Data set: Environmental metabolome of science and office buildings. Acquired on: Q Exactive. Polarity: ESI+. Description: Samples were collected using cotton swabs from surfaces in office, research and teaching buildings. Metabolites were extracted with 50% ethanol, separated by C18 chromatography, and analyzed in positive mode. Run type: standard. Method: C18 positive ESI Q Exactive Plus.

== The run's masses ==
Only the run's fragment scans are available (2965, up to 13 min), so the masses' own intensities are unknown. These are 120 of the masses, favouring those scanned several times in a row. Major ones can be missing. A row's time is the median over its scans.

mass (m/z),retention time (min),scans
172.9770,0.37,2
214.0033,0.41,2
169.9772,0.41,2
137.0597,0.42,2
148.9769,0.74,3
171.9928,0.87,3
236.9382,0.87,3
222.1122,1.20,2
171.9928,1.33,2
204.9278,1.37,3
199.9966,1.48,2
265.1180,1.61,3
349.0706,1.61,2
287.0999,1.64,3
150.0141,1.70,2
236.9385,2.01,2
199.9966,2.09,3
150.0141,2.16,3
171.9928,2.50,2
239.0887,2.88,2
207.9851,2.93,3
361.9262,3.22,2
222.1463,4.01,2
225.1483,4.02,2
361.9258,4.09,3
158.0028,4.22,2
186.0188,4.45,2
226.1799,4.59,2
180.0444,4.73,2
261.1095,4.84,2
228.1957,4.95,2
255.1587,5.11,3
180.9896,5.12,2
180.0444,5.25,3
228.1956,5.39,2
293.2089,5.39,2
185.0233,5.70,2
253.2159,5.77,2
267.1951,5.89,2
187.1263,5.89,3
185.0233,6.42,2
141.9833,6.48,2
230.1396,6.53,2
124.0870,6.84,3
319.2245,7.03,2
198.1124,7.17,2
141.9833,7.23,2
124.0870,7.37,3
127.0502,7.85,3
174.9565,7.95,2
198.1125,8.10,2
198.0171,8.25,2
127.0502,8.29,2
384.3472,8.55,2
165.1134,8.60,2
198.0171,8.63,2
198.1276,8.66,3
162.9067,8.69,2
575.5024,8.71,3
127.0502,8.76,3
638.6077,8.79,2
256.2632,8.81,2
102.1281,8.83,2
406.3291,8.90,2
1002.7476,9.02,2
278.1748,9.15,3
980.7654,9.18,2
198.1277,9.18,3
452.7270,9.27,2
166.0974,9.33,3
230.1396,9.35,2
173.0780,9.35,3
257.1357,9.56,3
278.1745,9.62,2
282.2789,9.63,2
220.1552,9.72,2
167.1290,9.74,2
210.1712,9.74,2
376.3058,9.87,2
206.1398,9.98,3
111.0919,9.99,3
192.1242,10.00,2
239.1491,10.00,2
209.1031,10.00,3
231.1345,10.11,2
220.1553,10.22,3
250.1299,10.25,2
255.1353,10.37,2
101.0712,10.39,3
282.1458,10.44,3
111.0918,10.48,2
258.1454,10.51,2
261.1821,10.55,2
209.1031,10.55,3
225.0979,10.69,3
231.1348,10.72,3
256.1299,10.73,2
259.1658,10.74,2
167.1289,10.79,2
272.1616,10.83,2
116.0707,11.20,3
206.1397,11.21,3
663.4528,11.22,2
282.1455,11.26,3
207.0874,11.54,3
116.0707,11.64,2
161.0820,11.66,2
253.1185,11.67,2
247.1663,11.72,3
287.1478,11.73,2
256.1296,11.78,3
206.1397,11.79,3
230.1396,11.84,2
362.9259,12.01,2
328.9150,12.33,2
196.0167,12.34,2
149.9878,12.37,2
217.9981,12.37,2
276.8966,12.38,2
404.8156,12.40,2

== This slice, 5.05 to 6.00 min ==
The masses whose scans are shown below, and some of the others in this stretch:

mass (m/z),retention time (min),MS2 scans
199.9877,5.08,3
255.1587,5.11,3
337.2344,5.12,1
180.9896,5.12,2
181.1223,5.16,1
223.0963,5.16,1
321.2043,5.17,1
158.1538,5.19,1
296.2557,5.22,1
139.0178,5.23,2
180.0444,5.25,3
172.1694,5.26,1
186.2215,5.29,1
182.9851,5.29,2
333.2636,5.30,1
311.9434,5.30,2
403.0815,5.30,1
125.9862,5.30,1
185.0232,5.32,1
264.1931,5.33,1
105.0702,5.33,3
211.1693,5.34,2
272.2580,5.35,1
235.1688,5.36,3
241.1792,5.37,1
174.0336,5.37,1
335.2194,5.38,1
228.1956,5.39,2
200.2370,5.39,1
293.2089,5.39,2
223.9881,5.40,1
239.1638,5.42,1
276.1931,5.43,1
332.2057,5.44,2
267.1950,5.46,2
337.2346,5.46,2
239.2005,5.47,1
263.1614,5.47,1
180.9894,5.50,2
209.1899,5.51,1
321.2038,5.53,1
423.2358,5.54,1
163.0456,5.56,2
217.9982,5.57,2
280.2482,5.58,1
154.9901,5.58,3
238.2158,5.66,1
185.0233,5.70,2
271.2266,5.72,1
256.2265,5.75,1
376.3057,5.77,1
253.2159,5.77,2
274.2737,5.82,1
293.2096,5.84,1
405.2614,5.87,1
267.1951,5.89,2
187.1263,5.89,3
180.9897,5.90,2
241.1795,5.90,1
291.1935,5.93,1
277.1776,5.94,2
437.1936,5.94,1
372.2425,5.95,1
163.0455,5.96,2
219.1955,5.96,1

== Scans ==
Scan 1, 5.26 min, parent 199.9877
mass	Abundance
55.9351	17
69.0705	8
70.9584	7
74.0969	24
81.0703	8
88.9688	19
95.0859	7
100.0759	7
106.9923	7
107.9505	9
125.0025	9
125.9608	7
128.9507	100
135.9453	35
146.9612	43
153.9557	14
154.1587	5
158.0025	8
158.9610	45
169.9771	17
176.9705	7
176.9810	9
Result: Likely inorganic or metal-containing ion.

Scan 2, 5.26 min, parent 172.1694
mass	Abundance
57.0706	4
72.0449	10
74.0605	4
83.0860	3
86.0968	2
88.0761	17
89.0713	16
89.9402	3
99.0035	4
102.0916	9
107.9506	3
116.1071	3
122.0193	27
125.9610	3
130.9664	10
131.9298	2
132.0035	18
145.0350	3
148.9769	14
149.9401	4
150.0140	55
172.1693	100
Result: Composition C10H22NO+; not identified further.

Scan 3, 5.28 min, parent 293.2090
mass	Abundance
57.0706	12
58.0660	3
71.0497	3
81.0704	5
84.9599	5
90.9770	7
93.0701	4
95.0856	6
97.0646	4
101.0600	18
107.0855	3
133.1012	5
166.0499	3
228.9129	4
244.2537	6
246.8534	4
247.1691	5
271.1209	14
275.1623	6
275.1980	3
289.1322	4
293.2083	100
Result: Best ion formula, uncertain: C16H30NaO3+. This ion alone may not settle the call.
Annotated peaks:
  293.2083 C16H30NaO3+ precursor
  275.1980 C16H28NaO2+ (H2O lost)
  133.1012 C10H13+
  107.0855 C8H11+
  101.0600 C5H9O2+ (C11H21NaO lost)
  97.0646 C6H9O+ (C10H21NaO2 lost)
  95.0856 C7H11+ (C9H19NaO3 lost)
  93.0701 C7H9+
  81.0704 C6H9+
  71.0497 C4H7O+
  57.0706 C4H9+

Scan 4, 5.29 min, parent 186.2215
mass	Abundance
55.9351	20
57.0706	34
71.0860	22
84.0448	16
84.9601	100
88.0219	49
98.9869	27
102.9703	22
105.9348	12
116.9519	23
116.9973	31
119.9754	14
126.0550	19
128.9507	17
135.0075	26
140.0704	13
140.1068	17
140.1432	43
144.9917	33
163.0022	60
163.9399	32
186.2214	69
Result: Best ion formula, uncertain: C12H28N+. Some main peaks are unassigned, so the spectrum may be mixed.

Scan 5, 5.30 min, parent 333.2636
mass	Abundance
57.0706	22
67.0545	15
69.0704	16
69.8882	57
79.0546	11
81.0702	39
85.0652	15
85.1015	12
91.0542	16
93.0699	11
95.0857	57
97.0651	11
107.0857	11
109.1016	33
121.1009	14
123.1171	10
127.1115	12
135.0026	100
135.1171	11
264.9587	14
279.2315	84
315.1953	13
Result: C18H37O5+; most likely C18H36O5 as [M+H]+. No structure assigned. Likely class: Fatty Acyls.
Annotated peaks:
  279.2315 C18H31O2+ (3 H2O lost)
  135.1171 C10H15+
  127.1115 C8H15O+
  123.1171 C9H15+
  121.1009 C9H13+
  109.1016 C8H13+
  107.0857 C8H11+
  97.0651 C6H9O+
  95.0857 C7H11+
  93.0699 C7H9+
  91.0542 C7H7+
  85.1015 C6H13+
  85.0652 C5H9O+
  81.0702 C6H9+
  79.0546 C6H7+
  69.0704 C5H9+
  67.0545 C5H7+
  57.0706 C4H9+

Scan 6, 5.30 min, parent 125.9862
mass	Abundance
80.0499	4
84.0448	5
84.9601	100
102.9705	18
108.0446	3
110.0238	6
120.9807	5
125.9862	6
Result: Probably not a sample metabolite as such: calcium adduct ion, CaC3H4NO2+.

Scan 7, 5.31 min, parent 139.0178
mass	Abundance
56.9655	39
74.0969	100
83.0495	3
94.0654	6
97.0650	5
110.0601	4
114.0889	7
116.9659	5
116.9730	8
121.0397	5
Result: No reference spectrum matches. Formula: undetermined.

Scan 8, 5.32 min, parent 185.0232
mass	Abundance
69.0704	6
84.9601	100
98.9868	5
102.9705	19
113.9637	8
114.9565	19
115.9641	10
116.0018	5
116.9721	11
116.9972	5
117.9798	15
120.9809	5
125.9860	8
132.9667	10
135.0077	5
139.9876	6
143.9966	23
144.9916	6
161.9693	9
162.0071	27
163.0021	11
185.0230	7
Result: Likely inorganic or metal-containing ion. This scan alone may not settle the call.

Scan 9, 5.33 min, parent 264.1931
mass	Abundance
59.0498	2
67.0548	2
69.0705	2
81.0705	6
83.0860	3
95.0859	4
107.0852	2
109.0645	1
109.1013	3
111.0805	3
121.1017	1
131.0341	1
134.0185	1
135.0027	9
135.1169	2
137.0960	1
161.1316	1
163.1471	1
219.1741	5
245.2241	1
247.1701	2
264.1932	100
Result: Best ion formula, uncertain: C14H27NNaO2+.
Annotated peaks:
  264.1932 C14H27NNaO2+ precursor
  137.0960 C9H13O+
  135.1169 C10H15+
  121.1017 C9H13+
  111.0805 C7H11O+ (C7H16NNaO lost)
  109.1013 C8H13+ (C6H14NNaO2 lost)
  109.0645 C7H9O+
  107.0852 C8H11+
  95.0859 C7H11+ (C7H16NNaO2 lost)
  83.0860 C6H11+ (C8H16NNaO2 lost)
  81.0705 C6H9+ (C8H18NNaO2 lost)
  69.0705 C5H9+ (C9H18NNaO2 lost)
  67.0548 C5H7+ (C9H20NNaO2 lost)
  59.0498 C3H7O+

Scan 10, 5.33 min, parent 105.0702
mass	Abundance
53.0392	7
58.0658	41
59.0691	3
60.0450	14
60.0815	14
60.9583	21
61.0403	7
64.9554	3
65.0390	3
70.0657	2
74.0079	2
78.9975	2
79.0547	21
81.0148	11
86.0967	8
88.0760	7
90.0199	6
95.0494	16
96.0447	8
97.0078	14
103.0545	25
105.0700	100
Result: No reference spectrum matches. Formula: undetermined. Small ions: 103.0545 C8H7+, 79.0547 C6H7+, 65.0390 C5H5+, 53.0392 C4H5+.

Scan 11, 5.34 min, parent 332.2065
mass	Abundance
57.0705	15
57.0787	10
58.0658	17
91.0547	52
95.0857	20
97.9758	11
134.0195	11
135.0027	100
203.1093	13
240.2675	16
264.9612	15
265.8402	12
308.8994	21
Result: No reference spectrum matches. Formula: undetermined. Small ions: 95.0857 C7H11+, 91.0547 C7H7+, 58.0658 C3H8N+, 57.0705 C4H9+.

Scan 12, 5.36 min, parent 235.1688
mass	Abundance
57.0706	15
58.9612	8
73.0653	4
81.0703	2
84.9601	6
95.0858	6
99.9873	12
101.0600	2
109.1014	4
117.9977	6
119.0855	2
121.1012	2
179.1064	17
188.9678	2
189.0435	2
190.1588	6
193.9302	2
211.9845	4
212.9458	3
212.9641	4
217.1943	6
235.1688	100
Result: C15H23O2+; most likely C15H22O2 as [M+H]+. No structure assigned.

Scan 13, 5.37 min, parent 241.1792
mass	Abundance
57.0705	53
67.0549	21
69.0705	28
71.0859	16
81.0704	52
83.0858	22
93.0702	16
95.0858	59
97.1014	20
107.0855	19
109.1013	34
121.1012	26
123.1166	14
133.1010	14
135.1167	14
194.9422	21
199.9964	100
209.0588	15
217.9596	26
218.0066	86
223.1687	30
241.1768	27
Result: Composition C14H25O3+; not identified further. This scan alone may not settle the call.
Annotated peaks:
  223.1687 C14H23O2+ (H2O lost)
  135.1167 C10H15+ (C4H10O3 lost)
  123.1166 C9H15+ (C5H10O3 lost)
  121.1012 C9H13+ (C5H12O3 lost)
  109.1013 C8H13+ (C6H12O3 lost)
  107.0855 C8H11+ (C6H14O3 lost)
  97.1014 C7H13+ (C7H12O3 lost)
  95.0858 C7H11+ (C7H14O3 lost)
  93.0702 C7H9+ (C7H16O3 lost)
  83.0858 C6H11+ (C8H14O3 lost)
  81.0704 C6H9+ (C8H16O3 lost)
  71.0859 C5H11+ (C9H14O3 lost)
  69.0705 C5H9+ (C9H16O3 lost)
  67.0549 C5H7+ (C9H18O3 lost)
  57.0705 C4H9+ (C10H16O3 lost)

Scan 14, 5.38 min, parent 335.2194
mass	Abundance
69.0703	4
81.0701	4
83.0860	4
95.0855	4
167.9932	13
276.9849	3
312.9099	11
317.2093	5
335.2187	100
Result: Best ion formula, uncertain: C18H32NaO4+.

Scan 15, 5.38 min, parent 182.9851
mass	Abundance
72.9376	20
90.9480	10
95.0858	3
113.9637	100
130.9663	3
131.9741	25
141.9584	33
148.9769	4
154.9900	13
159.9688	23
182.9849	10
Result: Likely inorganic or metal-containing ion.

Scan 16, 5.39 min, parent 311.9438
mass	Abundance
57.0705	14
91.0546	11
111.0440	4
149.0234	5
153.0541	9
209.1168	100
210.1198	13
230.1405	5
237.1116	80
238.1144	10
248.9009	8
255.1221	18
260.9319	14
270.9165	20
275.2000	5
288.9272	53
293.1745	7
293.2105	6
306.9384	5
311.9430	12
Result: Likely inorganic or metal-containing ion. This scan alone may not settle the call.

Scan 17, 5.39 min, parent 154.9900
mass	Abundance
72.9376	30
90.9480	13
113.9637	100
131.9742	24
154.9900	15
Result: Likely inorganic or metal-containing ion.

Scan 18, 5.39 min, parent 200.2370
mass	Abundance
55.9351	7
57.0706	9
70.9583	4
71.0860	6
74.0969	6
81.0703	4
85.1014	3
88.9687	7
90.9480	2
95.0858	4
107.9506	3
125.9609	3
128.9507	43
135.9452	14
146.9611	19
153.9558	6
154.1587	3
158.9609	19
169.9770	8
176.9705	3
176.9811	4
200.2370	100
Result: Best ion formula, uncertain: C13H30N+. This scan alone may not settle the call.

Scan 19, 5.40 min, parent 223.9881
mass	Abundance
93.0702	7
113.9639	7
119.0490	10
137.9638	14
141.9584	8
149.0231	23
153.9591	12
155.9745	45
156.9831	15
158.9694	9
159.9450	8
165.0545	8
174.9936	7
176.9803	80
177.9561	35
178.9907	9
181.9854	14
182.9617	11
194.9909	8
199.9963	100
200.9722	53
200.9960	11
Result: Likely inorganic or metal-containing ion.

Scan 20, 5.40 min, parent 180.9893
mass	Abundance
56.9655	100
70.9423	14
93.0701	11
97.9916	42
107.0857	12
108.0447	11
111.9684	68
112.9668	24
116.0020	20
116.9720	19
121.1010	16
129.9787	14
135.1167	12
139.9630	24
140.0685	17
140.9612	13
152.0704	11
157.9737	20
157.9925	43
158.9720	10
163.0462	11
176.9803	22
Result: Probably not a sample metabolite as such: calcium adduct ion, CaC3H6N2O3Na+.

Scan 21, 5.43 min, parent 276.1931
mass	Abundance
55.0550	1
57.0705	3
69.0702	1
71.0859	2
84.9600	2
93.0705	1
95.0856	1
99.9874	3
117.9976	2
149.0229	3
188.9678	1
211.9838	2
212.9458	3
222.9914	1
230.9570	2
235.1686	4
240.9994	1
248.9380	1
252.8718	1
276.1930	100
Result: Composition C15H27NNaO2+; not identified further. This ion alone may not settle the call.

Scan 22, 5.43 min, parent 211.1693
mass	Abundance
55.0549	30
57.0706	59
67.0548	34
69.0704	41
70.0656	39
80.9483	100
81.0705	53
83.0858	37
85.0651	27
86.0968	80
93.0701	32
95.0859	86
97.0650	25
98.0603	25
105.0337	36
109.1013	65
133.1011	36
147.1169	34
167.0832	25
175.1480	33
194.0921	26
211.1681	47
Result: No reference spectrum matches. Formula: undetermined. Losses from the precursor: 2 H2O to 175.1480. Small ions: 109.1013 C8H13+, 97.0650 C6H9O+, 95.0859 C7H11+, 93.0701 C7H9+, 85.0651 C5H9O+, 83.0858 C6H11+, 81.0705 C6H9+, 69.0704 C5H9+, 67.0548 C5H7+, 57.0706 C4H9+, 55.0549 C4H7+.

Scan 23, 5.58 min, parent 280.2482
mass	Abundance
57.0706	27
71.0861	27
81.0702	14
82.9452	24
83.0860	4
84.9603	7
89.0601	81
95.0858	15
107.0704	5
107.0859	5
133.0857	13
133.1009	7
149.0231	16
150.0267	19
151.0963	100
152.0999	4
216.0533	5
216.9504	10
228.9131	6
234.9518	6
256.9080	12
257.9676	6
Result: C14H34NO4+; most likely C14H30O4 as [M+NH4]+. No structure assigned. Likely class: Organooxygen compounds.
Annotated peaks:
  151.0963 C6H15O4+ (C8H19N lost)
  133.1009 C10H13+
  107.0859 C8H11+
  107.0704 C4H11O3+ (C10H23NO lost)
  95.0858 C7H11+
  83.0860 C6H11+
  81.0702 C6H9+
  71.0861 C5H11+
  57.0706 C4H9+
Candidates for C14H30O4 [M+NH4]+, with the chance of each:
  2-[2-(2-octoxyethoxy)ethoxy]ethanol, CCCCCCCCOCCOCCOCCO 27%
  2-[2-(2-octan-2-yloxyethoxy)ethoxy]ethanol, CCCCCCC(C)OCCOCCOCCO 7%
  2-[2-(2-octan-3-yloxyethoxy)ethoxy]ethanol, CCCCCC(CC)OCCOCCOCCO 5%
  not listed 61%

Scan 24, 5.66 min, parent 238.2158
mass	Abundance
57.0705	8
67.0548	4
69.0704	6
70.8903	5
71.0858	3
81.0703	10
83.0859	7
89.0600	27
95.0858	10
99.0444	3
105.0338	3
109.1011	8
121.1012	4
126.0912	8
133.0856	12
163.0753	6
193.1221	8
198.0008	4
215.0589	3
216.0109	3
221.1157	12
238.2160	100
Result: Best ion formula, uncertain: C15H28NO+. This ion alone may not settle the call.

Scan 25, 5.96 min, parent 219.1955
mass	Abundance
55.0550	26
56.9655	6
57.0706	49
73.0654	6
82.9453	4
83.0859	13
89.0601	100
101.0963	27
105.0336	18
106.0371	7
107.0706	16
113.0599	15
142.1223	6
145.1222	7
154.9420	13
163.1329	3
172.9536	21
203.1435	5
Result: C12H27O3+; most likely C12H26O3 as [M+H]+. No structure assigned. Likely class: Organooxygen compounds.
Annotated peaks:
  145.1222 C8H17O2+ (C4H10O lost)
  107.0706 C4H11O3+ (C8H16 lost)
  101.0963 C6H13O+ (C6H14O2 lost)
  83.0859 C6H11+
  73.0654 C4H9O+ (C8H18O2 lost)
  57.0706 C4H9+ (C8H18O3 lost)
  55.0550 C4H7+
Candidates for C12H26O3 [M+H]+, with the chance of each:
  1-[2-(2-butoxyethoxy)ethoxy]butane, CCCCOCCOCCOCCCC 48%
  not listed 52%

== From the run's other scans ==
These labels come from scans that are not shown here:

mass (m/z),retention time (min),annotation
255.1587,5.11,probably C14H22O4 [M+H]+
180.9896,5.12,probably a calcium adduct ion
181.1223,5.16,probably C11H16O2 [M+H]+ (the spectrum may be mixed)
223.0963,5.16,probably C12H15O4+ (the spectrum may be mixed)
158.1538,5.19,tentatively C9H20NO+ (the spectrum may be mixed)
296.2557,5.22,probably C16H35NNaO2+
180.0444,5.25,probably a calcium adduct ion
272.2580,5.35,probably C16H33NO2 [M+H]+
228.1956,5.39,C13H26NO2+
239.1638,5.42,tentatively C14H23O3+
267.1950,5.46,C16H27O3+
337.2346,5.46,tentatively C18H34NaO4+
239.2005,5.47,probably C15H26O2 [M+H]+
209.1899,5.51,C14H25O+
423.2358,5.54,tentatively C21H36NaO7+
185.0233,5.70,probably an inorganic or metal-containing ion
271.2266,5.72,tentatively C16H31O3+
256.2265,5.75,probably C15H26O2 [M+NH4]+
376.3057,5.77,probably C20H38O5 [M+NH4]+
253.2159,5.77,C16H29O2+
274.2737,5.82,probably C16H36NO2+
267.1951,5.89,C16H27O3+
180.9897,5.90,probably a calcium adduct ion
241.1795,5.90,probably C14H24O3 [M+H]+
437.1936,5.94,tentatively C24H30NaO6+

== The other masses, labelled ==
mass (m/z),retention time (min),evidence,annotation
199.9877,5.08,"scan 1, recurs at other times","probably an inorganic or metal-containing ion (perhaps background, or a peak's tail)"
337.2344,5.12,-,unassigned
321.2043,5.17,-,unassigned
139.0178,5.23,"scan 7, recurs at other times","unassigned (perhaps background, or a peak's tail)"
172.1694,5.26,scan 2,probably C10H22NO+
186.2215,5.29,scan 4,tentatively C12H28N+ (the spectrum may be mixed)
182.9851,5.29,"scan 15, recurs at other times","probably an inorganic or metal-containing ion (perhaps background, or a peak's tail)"
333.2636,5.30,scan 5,probably C18H36O5 [M+H]+
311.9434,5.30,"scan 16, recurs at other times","probably an inorganic or metal-containing ion (perhaps background, or a peak's tail)"
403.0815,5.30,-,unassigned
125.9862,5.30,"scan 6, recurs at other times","probably a calcium adduct ion (perhaps background, or a peak's tail)"
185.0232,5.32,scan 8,probably an inorganic or metal-containing ion
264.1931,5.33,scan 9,tentatively C14H27NNaO2+
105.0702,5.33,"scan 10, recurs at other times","unassigned (perhaps background, or a peak's tail)"
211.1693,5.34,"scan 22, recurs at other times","unassigned (perhaps background, or a peak's tail)"
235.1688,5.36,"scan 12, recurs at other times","probably C15H22O2 [M+H]+ (perhaps background, or a peak's tail)"
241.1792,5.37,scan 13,probably C14H25O3+
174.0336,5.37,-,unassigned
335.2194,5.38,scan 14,tentatively C18H32NaO4+
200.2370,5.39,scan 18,tentatively C13H30N+
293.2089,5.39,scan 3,tentatively C16H30NaO3+
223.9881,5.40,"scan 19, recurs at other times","probably an inorganic or metal-containing ion (perhaps background, or a peak's tail)"
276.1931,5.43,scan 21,probably C15H27NNaO2+
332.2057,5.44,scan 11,unassigned
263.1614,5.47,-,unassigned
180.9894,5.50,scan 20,probably a calcium adduct ion
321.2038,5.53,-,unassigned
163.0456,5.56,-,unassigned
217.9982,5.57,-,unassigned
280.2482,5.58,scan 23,probably C14H30O4 [M+NH4]+
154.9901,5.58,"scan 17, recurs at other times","probably an inorganic or metal-containing ion (perhaps background, or a peak's tail)"
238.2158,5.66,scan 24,tentatively C15H28NO+
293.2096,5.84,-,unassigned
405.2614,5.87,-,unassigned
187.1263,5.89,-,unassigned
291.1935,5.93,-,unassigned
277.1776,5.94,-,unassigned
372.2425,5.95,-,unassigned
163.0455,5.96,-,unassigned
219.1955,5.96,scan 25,probably C12H26O3 [M+H]+